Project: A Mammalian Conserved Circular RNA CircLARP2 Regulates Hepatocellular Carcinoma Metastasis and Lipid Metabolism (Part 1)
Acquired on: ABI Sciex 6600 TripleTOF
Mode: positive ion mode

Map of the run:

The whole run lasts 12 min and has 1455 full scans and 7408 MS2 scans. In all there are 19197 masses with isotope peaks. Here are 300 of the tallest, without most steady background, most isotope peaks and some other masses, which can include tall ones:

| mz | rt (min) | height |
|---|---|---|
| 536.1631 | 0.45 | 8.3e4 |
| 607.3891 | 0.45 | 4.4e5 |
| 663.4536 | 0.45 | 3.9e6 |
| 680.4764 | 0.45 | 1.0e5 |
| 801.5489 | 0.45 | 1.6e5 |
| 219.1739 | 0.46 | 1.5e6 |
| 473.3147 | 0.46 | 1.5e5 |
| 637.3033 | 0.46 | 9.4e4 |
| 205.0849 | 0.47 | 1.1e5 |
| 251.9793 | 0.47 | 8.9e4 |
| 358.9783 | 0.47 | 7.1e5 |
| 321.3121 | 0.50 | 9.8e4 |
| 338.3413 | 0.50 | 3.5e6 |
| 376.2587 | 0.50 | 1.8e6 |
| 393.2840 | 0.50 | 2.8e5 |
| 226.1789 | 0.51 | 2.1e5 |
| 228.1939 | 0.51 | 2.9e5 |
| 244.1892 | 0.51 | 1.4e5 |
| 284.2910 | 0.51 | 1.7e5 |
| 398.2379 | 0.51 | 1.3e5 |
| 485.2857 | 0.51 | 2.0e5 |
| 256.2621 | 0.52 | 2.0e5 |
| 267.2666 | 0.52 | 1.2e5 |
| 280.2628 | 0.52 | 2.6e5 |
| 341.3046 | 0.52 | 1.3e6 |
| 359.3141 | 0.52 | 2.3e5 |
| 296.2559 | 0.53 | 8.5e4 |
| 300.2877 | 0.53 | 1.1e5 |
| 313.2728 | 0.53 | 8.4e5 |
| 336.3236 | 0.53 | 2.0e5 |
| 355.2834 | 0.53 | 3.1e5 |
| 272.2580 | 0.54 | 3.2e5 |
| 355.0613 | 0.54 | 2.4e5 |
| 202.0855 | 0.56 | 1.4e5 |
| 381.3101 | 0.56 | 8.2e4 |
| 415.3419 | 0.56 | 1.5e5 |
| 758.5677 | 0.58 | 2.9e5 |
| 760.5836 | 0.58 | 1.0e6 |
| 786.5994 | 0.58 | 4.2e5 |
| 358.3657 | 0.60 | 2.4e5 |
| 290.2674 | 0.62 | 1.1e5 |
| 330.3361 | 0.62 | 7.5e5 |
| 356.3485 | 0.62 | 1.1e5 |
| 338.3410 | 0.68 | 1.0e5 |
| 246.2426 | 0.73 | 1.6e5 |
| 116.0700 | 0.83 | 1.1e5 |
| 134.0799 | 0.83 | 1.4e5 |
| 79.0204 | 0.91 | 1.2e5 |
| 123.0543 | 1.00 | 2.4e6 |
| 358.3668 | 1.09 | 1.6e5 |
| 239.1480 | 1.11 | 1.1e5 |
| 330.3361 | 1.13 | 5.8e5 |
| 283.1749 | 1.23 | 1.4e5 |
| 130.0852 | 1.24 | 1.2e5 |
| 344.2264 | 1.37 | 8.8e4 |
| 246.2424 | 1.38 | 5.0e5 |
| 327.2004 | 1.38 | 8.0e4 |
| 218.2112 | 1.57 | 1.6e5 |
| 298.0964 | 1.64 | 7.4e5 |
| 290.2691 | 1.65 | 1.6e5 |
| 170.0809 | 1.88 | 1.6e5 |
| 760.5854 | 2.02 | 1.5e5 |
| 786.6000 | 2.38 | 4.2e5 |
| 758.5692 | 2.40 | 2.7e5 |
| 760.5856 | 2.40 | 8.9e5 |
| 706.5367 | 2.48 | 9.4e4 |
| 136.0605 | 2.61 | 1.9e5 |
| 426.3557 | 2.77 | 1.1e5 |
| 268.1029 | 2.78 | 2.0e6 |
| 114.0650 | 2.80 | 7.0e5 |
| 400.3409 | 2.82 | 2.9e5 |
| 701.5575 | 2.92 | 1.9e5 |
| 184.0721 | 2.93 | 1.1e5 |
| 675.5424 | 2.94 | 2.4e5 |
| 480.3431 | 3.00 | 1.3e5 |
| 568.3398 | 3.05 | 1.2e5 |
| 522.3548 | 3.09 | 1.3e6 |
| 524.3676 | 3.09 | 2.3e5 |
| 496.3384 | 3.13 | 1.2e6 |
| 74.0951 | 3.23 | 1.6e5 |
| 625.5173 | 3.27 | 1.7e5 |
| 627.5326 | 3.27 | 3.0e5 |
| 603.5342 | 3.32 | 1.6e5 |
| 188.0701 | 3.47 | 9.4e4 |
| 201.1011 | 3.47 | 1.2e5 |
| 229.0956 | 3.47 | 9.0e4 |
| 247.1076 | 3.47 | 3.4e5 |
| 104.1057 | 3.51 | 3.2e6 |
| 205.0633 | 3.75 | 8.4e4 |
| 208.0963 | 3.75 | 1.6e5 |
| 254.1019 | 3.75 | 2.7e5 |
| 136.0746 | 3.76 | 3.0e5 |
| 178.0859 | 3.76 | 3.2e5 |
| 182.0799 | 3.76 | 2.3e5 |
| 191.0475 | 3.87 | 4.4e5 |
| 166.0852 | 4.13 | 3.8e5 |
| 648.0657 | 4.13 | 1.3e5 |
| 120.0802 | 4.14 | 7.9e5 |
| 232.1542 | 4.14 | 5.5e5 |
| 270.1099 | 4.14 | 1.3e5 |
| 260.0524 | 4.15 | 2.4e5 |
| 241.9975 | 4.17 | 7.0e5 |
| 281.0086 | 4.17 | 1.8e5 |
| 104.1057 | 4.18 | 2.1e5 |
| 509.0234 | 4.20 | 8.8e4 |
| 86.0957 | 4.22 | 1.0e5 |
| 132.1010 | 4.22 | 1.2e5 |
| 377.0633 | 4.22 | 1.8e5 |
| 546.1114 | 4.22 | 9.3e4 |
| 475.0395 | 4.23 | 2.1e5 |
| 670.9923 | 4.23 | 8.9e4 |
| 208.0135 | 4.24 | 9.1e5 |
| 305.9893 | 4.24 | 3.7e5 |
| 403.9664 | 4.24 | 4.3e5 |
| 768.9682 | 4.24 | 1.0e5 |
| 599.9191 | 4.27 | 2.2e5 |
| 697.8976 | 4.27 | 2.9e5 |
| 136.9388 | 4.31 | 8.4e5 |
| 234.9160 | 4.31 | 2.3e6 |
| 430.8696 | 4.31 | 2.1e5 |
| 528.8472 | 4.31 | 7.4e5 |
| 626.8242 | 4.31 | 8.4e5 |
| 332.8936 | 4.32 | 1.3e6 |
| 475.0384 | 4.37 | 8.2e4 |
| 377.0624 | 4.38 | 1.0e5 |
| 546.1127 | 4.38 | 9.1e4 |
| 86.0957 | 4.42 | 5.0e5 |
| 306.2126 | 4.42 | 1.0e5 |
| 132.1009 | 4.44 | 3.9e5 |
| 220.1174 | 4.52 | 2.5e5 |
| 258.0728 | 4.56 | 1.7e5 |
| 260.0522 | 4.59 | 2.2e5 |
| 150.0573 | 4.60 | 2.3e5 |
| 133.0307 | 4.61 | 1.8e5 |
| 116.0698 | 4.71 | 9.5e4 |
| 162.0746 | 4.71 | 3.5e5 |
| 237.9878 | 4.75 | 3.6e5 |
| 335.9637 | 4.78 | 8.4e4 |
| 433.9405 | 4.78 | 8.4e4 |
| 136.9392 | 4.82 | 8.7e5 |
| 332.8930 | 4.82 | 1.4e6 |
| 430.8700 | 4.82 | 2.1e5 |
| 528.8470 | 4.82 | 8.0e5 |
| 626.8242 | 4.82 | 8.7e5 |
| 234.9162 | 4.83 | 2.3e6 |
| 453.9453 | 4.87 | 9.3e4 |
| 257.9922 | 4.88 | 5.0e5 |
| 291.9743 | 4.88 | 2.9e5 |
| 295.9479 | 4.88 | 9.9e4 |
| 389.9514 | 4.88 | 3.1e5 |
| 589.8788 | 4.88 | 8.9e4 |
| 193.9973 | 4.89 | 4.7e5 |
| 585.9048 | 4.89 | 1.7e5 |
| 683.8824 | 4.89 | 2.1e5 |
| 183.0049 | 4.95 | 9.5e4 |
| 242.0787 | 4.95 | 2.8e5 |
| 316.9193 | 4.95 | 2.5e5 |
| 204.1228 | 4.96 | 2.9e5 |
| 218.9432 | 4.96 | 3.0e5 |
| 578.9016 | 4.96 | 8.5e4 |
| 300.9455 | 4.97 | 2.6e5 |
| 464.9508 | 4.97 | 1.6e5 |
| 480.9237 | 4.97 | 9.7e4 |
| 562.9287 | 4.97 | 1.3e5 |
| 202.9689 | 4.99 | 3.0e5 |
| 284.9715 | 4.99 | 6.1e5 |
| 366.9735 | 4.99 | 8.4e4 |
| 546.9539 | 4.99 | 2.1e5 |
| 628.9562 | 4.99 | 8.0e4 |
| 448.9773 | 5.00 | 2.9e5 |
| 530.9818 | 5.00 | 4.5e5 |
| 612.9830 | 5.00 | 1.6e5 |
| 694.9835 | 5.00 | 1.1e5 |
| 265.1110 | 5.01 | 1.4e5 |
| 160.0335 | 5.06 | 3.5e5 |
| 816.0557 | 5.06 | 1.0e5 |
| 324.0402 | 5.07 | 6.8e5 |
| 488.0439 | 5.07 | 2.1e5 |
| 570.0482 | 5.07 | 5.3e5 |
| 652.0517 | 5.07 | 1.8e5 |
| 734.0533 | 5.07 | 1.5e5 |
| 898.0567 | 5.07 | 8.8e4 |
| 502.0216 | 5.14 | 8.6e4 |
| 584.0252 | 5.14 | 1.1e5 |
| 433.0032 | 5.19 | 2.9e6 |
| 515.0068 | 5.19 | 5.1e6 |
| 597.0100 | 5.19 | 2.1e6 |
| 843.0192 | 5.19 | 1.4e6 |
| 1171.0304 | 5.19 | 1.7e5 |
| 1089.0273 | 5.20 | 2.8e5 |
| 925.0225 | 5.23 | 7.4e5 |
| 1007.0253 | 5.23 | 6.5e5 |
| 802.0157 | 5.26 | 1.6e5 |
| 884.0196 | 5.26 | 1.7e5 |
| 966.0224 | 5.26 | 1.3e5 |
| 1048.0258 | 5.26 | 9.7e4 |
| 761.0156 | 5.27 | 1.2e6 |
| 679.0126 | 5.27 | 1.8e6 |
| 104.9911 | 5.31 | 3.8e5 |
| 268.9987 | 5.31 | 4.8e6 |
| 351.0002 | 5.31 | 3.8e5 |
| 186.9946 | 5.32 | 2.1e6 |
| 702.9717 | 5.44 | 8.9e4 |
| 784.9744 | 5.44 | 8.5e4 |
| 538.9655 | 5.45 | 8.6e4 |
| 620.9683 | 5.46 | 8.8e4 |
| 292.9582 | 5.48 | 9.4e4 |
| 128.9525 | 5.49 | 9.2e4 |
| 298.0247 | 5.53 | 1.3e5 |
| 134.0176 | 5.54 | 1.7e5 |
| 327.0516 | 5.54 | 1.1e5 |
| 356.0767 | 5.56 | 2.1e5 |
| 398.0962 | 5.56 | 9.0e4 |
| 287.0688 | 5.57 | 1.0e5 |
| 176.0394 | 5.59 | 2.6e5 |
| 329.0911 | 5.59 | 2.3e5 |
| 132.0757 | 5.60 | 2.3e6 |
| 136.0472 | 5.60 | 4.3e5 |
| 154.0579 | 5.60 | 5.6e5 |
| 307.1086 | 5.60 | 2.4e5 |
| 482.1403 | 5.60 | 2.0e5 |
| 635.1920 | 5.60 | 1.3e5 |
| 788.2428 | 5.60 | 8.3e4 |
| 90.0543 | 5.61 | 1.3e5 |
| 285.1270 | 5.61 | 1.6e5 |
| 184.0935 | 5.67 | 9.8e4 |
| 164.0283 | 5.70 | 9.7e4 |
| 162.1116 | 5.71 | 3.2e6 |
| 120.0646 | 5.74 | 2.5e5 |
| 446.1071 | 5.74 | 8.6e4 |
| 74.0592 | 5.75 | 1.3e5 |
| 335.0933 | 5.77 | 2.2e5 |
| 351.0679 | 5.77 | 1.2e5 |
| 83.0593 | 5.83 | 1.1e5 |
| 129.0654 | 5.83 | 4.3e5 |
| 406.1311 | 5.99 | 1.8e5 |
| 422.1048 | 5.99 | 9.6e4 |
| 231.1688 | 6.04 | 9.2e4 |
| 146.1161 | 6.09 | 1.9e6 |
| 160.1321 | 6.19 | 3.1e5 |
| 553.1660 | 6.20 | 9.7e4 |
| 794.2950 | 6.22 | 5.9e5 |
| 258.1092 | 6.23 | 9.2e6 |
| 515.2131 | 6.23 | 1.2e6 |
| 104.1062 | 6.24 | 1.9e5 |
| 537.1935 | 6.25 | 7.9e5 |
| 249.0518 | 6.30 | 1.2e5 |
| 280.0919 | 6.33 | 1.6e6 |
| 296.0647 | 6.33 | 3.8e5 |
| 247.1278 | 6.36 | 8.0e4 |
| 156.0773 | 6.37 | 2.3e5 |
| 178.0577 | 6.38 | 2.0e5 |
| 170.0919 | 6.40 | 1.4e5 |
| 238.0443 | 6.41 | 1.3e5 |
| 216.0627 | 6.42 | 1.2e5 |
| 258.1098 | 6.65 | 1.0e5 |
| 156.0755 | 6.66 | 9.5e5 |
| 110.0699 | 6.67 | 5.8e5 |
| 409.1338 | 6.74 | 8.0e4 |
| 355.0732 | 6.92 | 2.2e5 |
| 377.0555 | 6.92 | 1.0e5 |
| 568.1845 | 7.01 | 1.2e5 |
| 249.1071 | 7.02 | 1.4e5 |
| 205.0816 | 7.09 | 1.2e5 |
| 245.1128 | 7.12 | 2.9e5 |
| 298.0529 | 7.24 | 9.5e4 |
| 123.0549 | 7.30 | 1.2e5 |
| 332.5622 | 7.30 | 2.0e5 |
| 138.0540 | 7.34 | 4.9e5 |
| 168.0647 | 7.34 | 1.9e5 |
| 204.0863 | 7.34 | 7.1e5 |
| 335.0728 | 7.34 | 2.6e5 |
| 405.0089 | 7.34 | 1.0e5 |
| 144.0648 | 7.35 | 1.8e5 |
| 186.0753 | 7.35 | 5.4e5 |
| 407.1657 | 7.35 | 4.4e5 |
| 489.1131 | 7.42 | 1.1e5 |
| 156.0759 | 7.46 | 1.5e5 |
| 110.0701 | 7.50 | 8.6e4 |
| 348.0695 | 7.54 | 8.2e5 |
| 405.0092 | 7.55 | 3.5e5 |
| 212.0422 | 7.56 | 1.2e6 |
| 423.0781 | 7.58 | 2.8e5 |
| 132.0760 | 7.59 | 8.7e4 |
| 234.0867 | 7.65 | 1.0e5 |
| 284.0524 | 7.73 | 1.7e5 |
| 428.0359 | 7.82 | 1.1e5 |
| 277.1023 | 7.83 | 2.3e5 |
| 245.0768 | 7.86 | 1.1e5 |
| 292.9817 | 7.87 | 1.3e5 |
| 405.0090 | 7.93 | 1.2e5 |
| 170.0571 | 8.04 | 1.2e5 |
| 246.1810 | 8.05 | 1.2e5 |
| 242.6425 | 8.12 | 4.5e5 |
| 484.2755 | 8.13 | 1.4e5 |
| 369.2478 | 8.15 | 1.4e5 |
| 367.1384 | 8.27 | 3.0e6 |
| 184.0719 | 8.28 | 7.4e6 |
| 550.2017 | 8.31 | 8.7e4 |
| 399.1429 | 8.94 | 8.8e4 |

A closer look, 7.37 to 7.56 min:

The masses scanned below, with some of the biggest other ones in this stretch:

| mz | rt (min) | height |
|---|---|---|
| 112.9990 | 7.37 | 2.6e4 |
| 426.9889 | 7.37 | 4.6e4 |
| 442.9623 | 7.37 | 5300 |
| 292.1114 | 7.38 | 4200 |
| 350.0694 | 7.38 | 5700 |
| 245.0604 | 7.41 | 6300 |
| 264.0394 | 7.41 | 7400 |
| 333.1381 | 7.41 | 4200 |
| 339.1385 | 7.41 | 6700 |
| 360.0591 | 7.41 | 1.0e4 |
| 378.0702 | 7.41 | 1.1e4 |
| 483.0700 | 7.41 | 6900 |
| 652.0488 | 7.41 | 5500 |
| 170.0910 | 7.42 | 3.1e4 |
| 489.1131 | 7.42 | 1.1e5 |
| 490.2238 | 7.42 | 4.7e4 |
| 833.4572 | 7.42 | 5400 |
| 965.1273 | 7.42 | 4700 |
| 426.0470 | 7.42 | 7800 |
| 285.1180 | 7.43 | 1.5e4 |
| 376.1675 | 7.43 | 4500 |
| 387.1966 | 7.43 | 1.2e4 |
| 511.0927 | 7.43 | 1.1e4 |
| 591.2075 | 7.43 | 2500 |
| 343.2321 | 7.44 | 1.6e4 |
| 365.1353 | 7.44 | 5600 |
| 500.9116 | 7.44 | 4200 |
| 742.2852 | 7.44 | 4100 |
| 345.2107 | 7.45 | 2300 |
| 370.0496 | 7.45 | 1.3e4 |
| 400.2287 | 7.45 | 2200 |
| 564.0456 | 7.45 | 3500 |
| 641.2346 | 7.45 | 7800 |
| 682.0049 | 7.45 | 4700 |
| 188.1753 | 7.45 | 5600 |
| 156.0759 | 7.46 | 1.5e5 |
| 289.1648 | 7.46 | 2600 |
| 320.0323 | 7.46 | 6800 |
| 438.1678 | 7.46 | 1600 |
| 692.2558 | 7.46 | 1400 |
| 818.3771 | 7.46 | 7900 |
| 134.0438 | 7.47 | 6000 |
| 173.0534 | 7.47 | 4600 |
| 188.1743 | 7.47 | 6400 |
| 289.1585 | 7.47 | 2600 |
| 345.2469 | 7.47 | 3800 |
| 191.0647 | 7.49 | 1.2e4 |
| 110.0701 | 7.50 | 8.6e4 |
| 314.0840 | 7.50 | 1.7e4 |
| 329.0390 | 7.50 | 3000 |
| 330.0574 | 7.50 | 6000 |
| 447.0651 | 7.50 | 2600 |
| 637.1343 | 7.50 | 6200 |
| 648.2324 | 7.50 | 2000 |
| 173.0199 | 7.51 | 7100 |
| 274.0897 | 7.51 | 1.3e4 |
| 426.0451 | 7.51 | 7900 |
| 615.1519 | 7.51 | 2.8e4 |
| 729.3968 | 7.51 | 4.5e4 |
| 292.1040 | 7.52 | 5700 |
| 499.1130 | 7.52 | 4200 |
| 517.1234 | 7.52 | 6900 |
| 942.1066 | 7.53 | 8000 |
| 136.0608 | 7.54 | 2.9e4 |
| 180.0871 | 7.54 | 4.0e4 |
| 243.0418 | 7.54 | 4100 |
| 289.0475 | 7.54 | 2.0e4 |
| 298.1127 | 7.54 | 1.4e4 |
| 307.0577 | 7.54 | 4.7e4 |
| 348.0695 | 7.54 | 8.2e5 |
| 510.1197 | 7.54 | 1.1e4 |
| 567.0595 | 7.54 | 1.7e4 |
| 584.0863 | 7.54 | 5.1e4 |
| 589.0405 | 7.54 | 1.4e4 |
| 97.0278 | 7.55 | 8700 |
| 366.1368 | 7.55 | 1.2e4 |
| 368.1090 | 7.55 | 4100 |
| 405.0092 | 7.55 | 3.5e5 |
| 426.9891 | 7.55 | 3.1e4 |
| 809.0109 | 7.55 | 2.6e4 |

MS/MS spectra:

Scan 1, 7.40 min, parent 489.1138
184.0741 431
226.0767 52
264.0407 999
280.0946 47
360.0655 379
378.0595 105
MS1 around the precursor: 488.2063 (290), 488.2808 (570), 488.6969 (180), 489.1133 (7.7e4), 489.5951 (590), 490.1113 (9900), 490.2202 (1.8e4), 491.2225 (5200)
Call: [M+H]+, C14H26N4O11P2, C[N+](C)(C)CCOP(=O)([O-])OP(=O)(O)OCC1OC(n2ccc(N)nc2=O)C(O)C1O, Citicoline [level 2]. Compound class: Pyrimidine nucleotides.

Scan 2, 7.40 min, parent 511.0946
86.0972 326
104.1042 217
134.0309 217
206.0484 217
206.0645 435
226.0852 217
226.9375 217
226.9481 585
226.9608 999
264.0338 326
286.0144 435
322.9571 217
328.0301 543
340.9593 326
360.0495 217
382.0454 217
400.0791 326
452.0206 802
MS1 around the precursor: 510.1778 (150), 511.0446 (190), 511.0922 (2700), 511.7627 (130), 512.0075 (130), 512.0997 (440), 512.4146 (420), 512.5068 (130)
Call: Appears at about the same time as scan 1, and the two masses fit one molecule, C14H26N4O11P2, as [M+H]+ there and [M+Na]+ here. From this scan alone: Neutral losses: C3H9N to 452.0206. Ranked ion formulas (unconfirmed): C14H26N4NaO11P2+, score 0.52. If right, neutral C14H26N4O11P2, [M+Na]+. If C14H26N4NaO11P2+: assigned ions: 452.0206 C11H17N3NaO11P2+, 400.0791 C13H21N3NaO6P2+, 340.9593 C7H7N2O10P2+, 322.9571 C4H6N4NaO8P2+, 134.0309 C4H5N3NaO+, 86.0972 C5H12N+.

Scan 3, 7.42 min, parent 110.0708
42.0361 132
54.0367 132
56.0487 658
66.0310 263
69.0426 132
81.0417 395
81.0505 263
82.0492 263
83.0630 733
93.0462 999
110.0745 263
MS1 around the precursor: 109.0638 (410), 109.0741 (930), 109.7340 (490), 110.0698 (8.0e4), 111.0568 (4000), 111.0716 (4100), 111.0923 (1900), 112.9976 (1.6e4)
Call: The ion is C5H8N3+. This scan alone may not settle the call. Much of the strong signal is not assigned to this ion.

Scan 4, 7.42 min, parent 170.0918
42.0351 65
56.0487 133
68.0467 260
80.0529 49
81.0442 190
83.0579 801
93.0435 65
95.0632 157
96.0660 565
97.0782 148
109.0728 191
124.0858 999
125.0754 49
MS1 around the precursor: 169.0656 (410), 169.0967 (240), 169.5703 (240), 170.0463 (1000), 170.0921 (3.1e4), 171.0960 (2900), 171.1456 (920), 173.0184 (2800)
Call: C7H11N3O2, seen as [M+H]+. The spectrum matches 1-Methyl-L-histidine, C(=O)(O)C(N)Cc1cn(C)cn1 (MSI level 2). Could also be 3-methylhistidine (Cn1cncc1CC(N)C(=O)O).
Assigned peaks: 124.0858 C6H10N3+; 93.0435 C5H5N2+; 81.0442 C4H5N2+; 56.0487 C3H6N+; 42.0351 C2H4N+

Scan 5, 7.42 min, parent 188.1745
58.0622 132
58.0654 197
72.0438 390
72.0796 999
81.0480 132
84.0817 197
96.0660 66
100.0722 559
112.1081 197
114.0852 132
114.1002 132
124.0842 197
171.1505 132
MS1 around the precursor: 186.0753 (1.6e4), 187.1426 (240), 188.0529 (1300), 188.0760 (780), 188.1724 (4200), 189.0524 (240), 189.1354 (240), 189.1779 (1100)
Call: By mass alone: 72.0796 C4H10N+, 72.0438 C3H6NO+, 58.0654 C3H8N+.

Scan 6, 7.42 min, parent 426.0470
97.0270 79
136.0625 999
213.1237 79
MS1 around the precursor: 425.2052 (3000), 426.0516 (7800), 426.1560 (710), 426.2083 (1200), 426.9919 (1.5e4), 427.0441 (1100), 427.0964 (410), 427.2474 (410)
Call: Ion C11H17N5O9PS+, likely [M+H]+ of C11H16N5O9PS; structure open.
Assigned peaks: 213.1237 C10H17N2O3+
Structure candidates for C11H16N5O9PS [M+H]+, most likely first: CS(=O)(=O)OP(=O)(O)OCC1OC(n2cnc3c(N)ncnc32)C(O)C1O (in silico) (0.19); Nc1ncnc2c1ncn2C1OC(COP(=O)(O)CS(=O)(=O)O)C(O)C1O (0.04); not listed (0.77)

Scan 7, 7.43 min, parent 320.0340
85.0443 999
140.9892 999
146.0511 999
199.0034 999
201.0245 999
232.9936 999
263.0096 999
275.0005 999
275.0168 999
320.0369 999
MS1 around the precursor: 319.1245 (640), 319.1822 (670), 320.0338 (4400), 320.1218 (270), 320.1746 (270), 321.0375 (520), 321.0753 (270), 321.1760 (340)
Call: Best ion formula, uncertain: C8H15N3NaO5S2+. Class: Carboxylic acids and derivatives. This ion alone may not settle the call.
Assigned peaks: 320.0369 precursor; 201.0245 C5H13O4S2+; 199.0034 C6H8NaO4S+; 140.9892 C2H2N2NaO4+

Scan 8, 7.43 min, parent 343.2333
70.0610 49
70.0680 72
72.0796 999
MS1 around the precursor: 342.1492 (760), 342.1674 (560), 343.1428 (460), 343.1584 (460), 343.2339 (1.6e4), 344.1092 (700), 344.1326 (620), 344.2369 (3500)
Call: Best ion formula, uncertain: C16H31N4O4+. This spectrum alone may not be enough to confirm it.
Assigned peaks: 72.0796 C4H10N+

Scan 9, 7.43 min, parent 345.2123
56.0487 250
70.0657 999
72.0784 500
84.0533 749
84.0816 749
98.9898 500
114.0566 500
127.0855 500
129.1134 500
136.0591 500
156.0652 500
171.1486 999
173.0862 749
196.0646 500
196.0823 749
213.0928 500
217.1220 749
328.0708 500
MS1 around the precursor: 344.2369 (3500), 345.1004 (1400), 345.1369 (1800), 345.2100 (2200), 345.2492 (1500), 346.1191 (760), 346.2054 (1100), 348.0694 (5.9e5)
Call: Best ion formula, uncertain: C15H29N4O5+. The spectrum may be mixed.
Assigned peaks: 171.1486 C9H19N2O+; 156.0652 C7H10NO3+; 136.0591 C4H10NO4+; 129.1134 C5H13N4+; 127.0855 C6H11N2O+; 84.0816 C5H10N+; 70.0657 C4H8N+; 56.0487 C3H6N+
Structure candidates for C15H28N4O5 [M+H]+, most likely first: Lys-Pro-Thr, CC(O)C(NC(=O)C1CCCN1C(=O)C(N)CCCCN)C(=O)O (0.39); not listed (0.61)

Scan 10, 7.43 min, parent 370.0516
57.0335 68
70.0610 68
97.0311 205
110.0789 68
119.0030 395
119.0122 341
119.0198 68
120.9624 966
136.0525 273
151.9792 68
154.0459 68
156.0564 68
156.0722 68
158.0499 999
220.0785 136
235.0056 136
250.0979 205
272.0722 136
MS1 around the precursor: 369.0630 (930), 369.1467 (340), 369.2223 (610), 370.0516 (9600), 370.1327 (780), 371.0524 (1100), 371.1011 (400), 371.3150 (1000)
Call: Best ion formula, uncertain: C10H14N5NaO7P+. This scan alone may not settle the call.
Assigned peaks: 220.0785 C7H11N5NaO2+; 57.0335 C3H5O+

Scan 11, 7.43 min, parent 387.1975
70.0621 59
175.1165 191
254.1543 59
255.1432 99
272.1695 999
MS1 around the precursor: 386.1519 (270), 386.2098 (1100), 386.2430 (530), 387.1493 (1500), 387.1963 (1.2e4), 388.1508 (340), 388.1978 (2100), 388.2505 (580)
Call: [M+H]+ of C15H26N6O6; a weak lead is aspartylprolylarginine, NC(N)=NCCCC(NC(=O)C1CCCN1C(=O)C(N)CC(=O)O)C(=O)O or something close to it. Class: Polypeptides.
Assigned peaks: 272.1695 C11H22N5O3+; 255.1432 C11H19N4O3+

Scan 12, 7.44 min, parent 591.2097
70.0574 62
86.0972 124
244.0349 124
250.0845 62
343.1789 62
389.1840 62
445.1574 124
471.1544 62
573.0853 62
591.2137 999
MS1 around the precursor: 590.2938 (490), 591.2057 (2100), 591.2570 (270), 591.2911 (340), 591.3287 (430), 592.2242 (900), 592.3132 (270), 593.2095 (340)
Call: Ion C22H32N8NaO10+, likely [2M+Na]+ of C11H16N4O5; structure open. Class: Carboxylic acids and derivatives. This ion alone may not settle the call.
Assigned peaks: 591.2137 precursor; 86.0972 C5H12N+

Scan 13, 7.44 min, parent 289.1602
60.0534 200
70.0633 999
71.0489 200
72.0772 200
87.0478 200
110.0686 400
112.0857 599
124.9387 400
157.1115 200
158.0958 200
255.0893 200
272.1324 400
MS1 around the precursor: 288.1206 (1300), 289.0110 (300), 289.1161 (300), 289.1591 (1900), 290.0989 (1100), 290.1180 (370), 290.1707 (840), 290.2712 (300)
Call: The ion is C10H21N6O4+. This scan alone may not settle the call.

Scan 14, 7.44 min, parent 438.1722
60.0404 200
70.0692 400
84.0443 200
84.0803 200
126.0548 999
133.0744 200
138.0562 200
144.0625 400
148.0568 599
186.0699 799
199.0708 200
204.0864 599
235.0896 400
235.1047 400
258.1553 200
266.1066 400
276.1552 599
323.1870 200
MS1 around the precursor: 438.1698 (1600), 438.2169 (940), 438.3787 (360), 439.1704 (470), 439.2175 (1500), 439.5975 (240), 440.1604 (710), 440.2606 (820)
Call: By mass alone: 84.0803 C5H10N+, 84.0443 C4H6NO+. Commonly read as 84.0803 (lysine or pipecolate immonium), 84.0443 (glutamate or glutamine fragment), though other structures fit. The spectrum may be mixed.

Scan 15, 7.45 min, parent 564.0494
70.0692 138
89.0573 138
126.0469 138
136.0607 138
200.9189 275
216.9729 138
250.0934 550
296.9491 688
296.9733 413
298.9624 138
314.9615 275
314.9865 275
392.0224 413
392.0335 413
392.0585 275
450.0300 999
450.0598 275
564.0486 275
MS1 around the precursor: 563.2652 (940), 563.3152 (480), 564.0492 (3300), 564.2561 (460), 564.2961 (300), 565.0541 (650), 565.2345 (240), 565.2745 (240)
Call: Best ion formula, uncertain: C15H21N5NaO13P2+. This scan alone may not settle the call.

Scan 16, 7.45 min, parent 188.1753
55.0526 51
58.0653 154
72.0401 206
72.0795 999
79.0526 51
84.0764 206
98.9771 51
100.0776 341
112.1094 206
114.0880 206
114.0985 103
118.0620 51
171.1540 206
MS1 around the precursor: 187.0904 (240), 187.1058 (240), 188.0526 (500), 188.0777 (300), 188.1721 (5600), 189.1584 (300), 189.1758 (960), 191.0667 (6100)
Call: The ion is C9H22N3O+. This scan alone may not settle the call. Much of the strong signal is not assigned to this ion.

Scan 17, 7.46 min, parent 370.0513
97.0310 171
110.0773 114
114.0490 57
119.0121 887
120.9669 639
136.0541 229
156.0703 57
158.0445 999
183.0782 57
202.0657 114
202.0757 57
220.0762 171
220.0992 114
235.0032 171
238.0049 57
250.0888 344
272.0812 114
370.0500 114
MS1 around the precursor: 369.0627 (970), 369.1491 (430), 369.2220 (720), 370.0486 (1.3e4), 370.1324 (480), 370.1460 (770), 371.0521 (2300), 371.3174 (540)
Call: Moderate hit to adenosine 5'-monophosphate, Nc1ncnc2c1ncn2C1OC(COP(=O)(O)O)C(O)C1O; C10H14N5O7P as [M+Na]+. The formula is firmer than the structure.
Assigned peaks: 370.0500 precursor; 250.0888 C8H13N5NaO3+; 120.9669 C2H2O4P+

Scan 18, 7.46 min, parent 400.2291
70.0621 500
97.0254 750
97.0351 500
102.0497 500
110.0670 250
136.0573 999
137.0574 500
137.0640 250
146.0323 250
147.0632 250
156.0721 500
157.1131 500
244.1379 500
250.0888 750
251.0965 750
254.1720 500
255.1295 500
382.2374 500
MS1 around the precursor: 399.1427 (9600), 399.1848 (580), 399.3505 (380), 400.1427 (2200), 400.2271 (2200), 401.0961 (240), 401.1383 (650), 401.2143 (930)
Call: Neutral losses: C6H10O4 to 254.1720. The spectrum may be mixed.

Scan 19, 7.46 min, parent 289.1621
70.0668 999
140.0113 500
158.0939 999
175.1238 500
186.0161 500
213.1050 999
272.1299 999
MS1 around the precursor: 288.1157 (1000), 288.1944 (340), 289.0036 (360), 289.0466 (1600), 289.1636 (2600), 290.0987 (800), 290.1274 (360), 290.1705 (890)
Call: The ion is C10H21N6O4+. This scan alone may not settle the call. Much of the strong signal is not assigned to this ion.

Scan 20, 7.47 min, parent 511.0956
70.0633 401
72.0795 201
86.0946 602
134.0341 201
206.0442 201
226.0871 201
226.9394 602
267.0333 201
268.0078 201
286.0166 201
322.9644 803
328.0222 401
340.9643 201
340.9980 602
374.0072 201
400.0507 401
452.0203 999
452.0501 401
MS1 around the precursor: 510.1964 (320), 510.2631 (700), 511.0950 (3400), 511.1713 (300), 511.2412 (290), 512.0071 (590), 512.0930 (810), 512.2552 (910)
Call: Elutes with scan 1, and together they fit one molecule, C14H26N4O11P2, as [M+H]+ there and [M+Na]+ here. [M+Na]+ of C14H26N4O11P2; a weak lead is Citicoline, C[N+](C)(C)CCOP(=O)(O)OP(=O)([O-])OCC1OC(n2ccc(N)nc2=O)C(O)C1O or something close to it.
Assigned peaks: 452.0501 C13H21NNaO11P2+; 452.0203 C11H17N3NaO11P2+; 340.9643 C4H8N4NaO9P2+; 72.0795 C4H10N+
Structure candidates for C14H26N4O11P2 [M+Na]+, most likely first: Citicoline, C[N+](C)(C)CCOP(=O)(O)OP(=O)([O-])OCC1OC(n2ccc(N)nc2=O)C(O)C1O (0.33); not listed (0.67)

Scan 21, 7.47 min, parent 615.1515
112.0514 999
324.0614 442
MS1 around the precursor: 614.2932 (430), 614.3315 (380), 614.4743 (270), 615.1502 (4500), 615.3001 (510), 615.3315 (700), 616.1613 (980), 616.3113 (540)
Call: Likely CMP-N-acetyl-beta-neuraminate, CC(=O)NC1C(O)CC(OP(=O)(O)OCC2OC(n3ccc(N)nc3=O)C(O)C2O)(C(=O)O)OC1C(O)C(O)CO (C20H31N4O16P, [M+H]+).
Structure candidates for C20H31N4O16P [M+H]+, most likely first: CMP-N-acetyl-beta-neuraminate, CC(=O)NC1C(O)CC(OP(=O)(O)OCC2OC(n3ccc(N)nc3=O)C(O)C2O)(C(=O)O)OC1C(O)C(O)CO (0.79); not listed (0.21)

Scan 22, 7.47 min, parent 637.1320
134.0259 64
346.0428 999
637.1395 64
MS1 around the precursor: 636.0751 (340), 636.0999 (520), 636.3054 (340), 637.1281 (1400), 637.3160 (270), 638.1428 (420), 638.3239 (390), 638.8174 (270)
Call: Elutes with scan 21, and together they fit one molecule, C20H31N4O16P, as [M+H]+ there and [M+Na]+ here. Likely CMP-N-acetyl-beta-neuraminate, CC(=O)NC1C(O)CC(OP(=O)(O)OCC2OC(n3ccc(N)nc3=O)C(O)C2O)(C(=O)O)OC1C(O)C(O)CO (C20H31N4O16P, [M+Na]+).
Structure candidates for C20H31N4O16P [M+Na]+, most likely first: CMP-N-acetyl-beta-neuraminate, CC(=O)NC1C(O)CC(OP(=O)(O)OCC2OC(n3ccc(N)nc3=O)C(O)C2O)(C(=O)O)OC1C(O)C(O)CO (0.78); not listed (0.22)

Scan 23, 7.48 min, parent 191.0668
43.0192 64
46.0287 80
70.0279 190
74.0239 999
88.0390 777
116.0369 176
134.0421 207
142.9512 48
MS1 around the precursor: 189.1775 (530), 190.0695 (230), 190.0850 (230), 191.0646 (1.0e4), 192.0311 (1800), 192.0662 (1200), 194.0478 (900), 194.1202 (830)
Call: Ion C6H11N2O5+, likely [M+H]+ of C6H10N2O5; structure open. Class: Carboxylic acids and derivatives.
Assigned peaks: 88.0390 C3H6NO2+; 74.0239 C2H4NO2+; 70.0279 C3H4NO+; 46.0287 CH4NO+
Structure candidates for C6H10N2O5 [M+H]+, most likely first: Glycyl-dl-aspartic acid, NCC(=O)NC(CC(=O)O)C(=O)O (0.23); 2-amino-4-(2-aminoacetyl)oxy-4-oxobutanoic acid, NCC(=O)OC(=O)CC(N)C(=O)O (0.10); not listed (0.67)

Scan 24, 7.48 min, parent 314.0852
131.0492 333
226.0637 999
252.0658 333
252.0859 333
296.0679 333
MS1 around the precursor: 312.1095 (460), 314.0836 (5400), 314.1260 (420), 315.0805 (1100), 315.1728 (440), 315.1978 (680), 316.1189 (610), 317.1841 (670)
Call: Best ion formula, uncertain: C11H17NNaO8+. This ion alone may not settle the call.

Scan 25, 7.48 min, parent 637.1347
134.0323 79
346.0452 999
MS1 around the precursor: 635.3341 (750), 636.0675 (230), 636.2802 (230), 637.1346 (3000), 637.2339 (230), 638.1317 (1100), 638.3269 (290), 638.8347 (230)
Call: Appears at about the same time as scan 21, and the two masses fit one molecule, C20H31N4O16P, as [M+H]+ there and [M+Na]+ here. Tentatively CMP-N-acetyl-beta-neuraminate, CC(=O)NC1C(O)CC(OP(=O)(O)OCC2OC(n3ccc(N)nc3=O)C(O)C2O)(C(=O)O)OC1C(O)C(O)CO (C20H31N4O16P, [M+Na]+). This ion alone may not settle the call.
Assigned peaks: 134.0323 C4H5N3NaO+

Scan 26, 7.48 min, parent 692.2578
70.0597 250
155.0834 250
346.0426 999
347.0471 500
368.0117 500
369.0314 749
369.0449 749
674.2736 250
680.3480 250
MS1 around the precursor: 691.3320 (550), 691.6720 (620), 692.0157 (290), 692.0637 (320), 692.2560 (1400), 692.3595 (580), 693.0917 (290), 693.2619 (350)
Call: Ranked ion formulas (unconfirmed): C37H43NO10P+, score 0.26. The spectrum may be mixed.

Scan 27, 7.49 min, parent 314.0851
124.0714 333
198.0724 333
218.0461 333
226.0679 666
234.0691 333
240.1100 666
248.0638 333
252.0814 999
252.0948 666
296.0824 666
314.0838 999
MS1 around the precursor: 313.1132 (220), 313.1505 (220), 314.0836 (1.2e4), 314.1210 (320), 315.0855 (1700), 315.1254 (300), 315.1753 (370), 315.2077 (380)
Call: Best ion formula, uncertain: C11H17NNaO8+. This ion alone may not settle the call.
Assigned peaks: 314.0838 precursor; 252.0814 C10H15NNaO5+; 226.0679 C8H13NNaO5+; 218.0461 C11H8NO4+; 198.0724 C7H13NNaO4+

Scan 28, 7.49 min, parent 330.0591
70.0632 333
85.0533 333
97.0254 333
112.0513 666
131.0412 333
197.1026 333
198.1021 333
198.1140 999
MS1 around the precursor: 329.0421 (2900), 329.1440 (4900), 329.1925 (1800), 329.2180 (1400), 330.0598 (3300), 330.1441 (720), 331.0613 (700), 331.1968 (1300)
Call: Elutes with scan 24, and the two masses fit one molecule, C11H17NO8, as [M+Na]+ there and [M+K]+ here. Going by this scan only: Best ion formula, uncertain: C10H13N5O6P+. This ion alone may not settle the call.

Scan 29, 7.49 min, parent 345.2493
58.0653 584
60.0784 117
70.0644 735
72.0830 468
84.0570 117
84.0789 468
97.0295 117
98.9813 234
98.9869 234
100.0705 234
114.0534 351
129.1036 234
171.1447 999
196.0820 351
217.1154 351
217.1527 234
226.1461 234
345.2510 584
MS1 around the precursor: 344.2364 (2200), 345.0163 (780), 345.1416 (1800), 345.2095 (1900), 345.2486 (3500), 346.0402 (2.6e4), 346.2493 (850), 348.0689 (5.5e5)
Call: By mass alone: 97.0295 C5H5O2+, 70.0644 C4H8N+, 58.0653 C3H8N+. Commonly read as 70.0644 (proline immonium), though other structures fit. The spectrum may be mixed.

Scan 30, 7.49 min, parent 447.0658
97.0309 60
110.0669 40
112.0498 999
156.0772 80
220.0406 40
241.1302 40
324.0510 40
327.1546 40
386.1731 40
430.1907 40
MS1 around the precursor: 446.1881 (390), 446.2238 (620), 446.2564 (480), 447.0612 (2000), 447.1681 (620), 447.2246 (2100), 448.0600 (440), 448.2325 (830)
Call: [M+H]+ of C11H20N4O11P2; probably Cdp-ethanolamine, NCCOP(=O)(O)OP(=O)(O)OCC1OC(n2ccc(N)nc2=O)C(O)C1O or a near isomer. This scan alone may not settle the call.
Assigned peaks: 324.0510 C9H16N3O6P2+; 241.1302 C10H17N4O3+; 112.0498 C4H6N3O+
Structure candidates for C11H20N4O11P2 [M+H]+, most likely first: Cdp-ethanolamine, NCCOP(=O)(O)OP(=O)(O)OCC1OC(n2ccc(N)nc2=O)C(O)C1O (0.20); not listed (0.80)

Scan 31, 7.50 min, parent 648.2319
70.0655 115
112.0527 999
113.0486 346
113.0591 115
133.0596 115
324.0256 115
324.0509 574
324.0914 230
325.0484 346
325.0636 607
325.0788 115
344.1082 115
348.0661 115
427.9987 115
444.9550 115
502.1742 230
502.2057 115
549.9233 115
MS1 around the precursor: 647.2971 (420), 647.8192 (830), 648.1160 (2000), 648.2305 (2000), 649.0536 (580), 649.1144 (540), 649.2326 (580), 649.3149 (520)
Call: By mass alone: 70.0655 C4H8N+. The spectrum may be mixed.

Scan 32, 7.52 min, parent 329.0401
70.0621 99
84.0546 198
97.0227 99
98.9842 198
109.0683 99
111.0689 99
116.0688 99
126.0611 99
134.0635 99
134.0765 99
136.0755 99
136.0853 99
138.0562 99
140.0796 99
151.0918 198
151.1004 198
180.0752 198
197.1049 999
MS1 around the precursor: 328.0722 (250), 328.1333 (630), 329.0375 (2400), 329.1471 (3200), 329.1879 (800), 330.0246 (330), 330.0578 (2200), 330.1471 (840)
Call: The ion is C10H14N2NaO7S+. This ion alone may not settle the call. Much of the strong signal is not assigned to this ion. The spectrum may be mixed.

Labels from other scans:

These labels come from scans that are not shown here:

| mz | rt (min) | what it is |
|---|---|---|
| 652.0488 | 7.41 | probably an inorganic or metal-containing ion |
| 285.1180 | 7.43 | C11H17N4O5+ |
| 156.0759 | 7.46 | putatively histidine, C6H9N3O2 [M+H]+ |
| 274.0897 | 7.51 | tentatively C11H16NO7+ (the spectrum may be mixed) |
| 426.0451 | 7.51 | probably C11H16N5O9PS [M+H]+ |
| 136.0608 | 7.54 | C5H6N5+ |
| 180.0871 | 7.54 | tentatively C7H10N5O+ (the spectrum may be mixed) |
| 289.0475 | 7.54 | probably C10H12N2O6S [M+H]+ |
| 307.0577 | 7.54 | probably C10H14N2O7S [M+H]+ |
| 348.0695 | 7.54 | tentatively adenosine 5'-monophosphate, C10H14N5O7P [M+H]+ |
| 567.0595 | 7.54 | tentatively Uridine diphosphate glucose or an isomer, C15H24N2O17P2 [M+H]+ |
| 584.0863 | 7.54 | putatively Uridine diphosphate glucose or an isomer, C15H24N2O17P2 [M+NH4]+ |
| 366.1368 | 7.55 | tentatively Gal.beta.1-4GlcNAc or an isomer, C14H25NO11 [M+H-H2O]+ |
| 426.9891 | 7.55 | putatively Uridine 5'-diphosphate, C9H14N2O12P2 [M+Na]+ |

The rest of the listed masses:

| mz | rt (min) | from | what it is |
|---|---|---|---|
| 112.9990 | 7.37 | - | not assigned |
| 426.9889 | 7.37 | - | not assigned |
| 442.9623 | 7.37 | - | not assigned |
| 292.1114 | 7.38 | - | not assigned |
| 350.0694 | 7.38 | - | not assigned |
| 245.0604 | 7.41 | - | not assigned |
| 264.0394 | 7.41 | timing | probably an in-source fragment of the molecule that gives 489.1131 (putatively Citicoline) |
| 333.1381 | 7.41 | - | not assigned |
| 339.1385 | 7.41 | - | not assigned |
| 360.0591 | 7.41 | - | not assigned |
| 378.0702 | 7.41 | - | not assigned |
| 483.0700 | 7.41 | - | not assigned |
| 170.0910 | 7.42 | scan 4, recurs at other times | putatively 1-Methyl-L-histidine or an isomer, C7H11N3O2 [M+H]+ (perhaps background, or a peak's tail) |
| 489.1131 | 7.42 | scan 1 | putatively Citicoline, C14H26N4O11P2 [M+H]+ |
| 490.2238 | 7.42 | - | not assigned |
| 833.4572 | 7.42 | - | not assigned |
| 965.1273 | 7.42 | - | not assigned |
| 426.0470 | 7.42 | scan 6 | probably C11H16N5O9PS [M+H]+ |
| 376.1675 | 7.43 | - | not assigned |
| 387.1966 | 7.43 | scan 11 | tentatively aspartylprolylarginine or an isomer, C15H26N6O6 [M+H]+ |
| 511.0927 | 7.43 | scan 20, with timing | probably [M+Na]+ of the molecule that gives 489.1131 (putatively Citicoline) |
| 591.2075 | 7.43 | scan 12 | probably C11H16N4O5 [2M+Na]+ |
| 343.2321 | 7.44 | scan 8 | tentatively C16H31N4O4+ |
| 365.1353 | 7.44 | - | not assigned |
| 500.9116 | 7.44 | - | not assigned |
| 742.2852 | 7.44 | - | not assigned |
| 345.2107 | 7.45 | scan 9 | tentatively C15H29N4O5+ (the spectrum may be mixed) |
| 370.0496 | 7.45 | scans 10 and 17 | tentatively adenosine 5'-monophosphate or an isomer, C10H14N5O7P [M+Na]+ |
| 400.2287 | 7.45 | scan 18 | not assigned |
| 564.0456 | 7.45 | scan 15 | tentatively C15H21N5NaO13P2+ |
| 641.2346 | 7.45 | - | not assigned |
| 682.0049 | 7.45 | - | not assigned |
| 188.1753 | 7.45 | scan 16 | probably C9H22N3O+ (the spectrum may be mixed) |
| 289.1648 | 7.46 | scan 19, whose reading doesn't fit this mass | not assigned |
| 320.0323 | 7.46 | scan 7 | tentatively C8H15N3NaO5S2+ |
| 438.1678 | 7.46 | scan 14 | not assigned |
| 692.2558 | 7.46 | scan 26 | not assigned |
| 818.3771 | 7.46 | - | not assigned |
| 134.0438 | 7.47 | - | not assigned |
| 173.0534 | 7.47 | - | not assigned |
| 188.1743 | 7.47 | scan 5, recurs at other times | not assigned (perhaps background, or a peak's tail) |
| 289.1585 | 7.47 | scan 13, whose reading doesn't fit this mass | not assigned |
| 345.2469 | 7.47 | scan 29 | not assigned |
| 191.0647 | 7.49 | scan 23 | probably C6H10N2O5 [M+H]+ |
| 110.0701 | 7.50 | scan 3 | probably C5H8N3+ (the spectrum may be mixed) |
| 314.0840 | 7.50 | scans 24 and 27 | tentatively C11H17NNaO8+, which with 292.1040 fits [M+Na]+ of C11H17NO8 |
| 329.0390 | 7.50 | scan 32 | probably C10H14N2NaO7S+ (the spectrum may be mixed) |
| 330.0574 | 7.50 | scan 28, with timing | tentatively C10H13N5O6P+, though it may just be [M+K]+ of the molecule that gives 314.0840 (tentatively C11H17NO8) |
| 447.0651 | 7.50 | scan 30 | likely Cdp-ethanolamine or an isomer, C11H20N4O11P2 [M+H]+ |
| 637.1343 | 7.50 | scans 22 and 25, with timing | probably [M+Na]+ of the molecule that gives 615.1519 (likely CMP-N-acetyl-beta-neuraminate) |
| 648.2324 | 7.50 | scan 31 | not assigned |
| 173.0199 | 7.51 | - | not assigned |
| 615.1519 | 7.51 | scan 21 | likely CMP-N-acetyl-beta-neuraminate, C20H31N4O16P [M+H]+ |
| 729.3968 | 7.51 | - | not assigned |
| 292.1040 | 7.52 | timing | probably [M+H]+ of the molecule that gives 314.0840 (tentatively C11H17NO8) |
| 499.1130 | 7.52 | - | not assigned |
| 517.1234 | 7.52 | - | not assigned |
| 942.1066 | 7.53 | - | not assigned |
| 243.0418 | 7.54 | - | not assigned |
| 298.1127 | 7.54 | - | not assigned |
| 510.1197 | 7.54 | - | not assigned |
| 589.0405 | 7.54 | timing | probably [M+Na]+ of the molecule that gives 584.0863 (putatively Uridine diphosphate glucose or an isomer) |
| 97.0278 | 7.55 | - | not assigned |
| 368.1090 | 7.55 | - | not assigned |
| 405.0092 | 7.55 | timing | probably [M+H]+ of the molecule that gives 426.9891 (putatively Uridine 5'-diphosphate) |
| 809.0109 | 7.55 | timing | probably [2M+H]+ of the molecule that gives 426.9891 (putatively Uridine 5'-diphosphate) |

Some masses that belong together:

- At 7.42 min, 3 masses probably come from one molecule, putatively Citicoline (C14H26N4O11P2): 489.1131 [M+H]+, 511.0927 [M+Na]+ and 264.0394 fragment.
- At 7.50 min, 2 masses probably come from one molecule, C11H17NO8: 314.0840 [M+Na]+ and 292.1040 [M+H]+.
- At 7.51 min, 2 masses probably come from one molecule, likely CMP-N-acetyl-beta-neuraminate (C20H31N4O16P): 615.1519 [M+H]+ and 637.1343 [M+Na]+.
- At 7.54 min, 2 masses probably come from one molecule, putatively Uridine diphosphate glucose or an isomer (C15H24N2O17P2): 584.0863 [M+NH4]+ and 589.0405 [M+Na]+.
- At 7.55 min, 3 masses probably come from one molecule, putatively Uridine 5'-diphosphate (C9H14N2O12P2): 426.9891 [M+Na]+, 405.0092 [M+H]+ and 809.0109 [2M+H]+.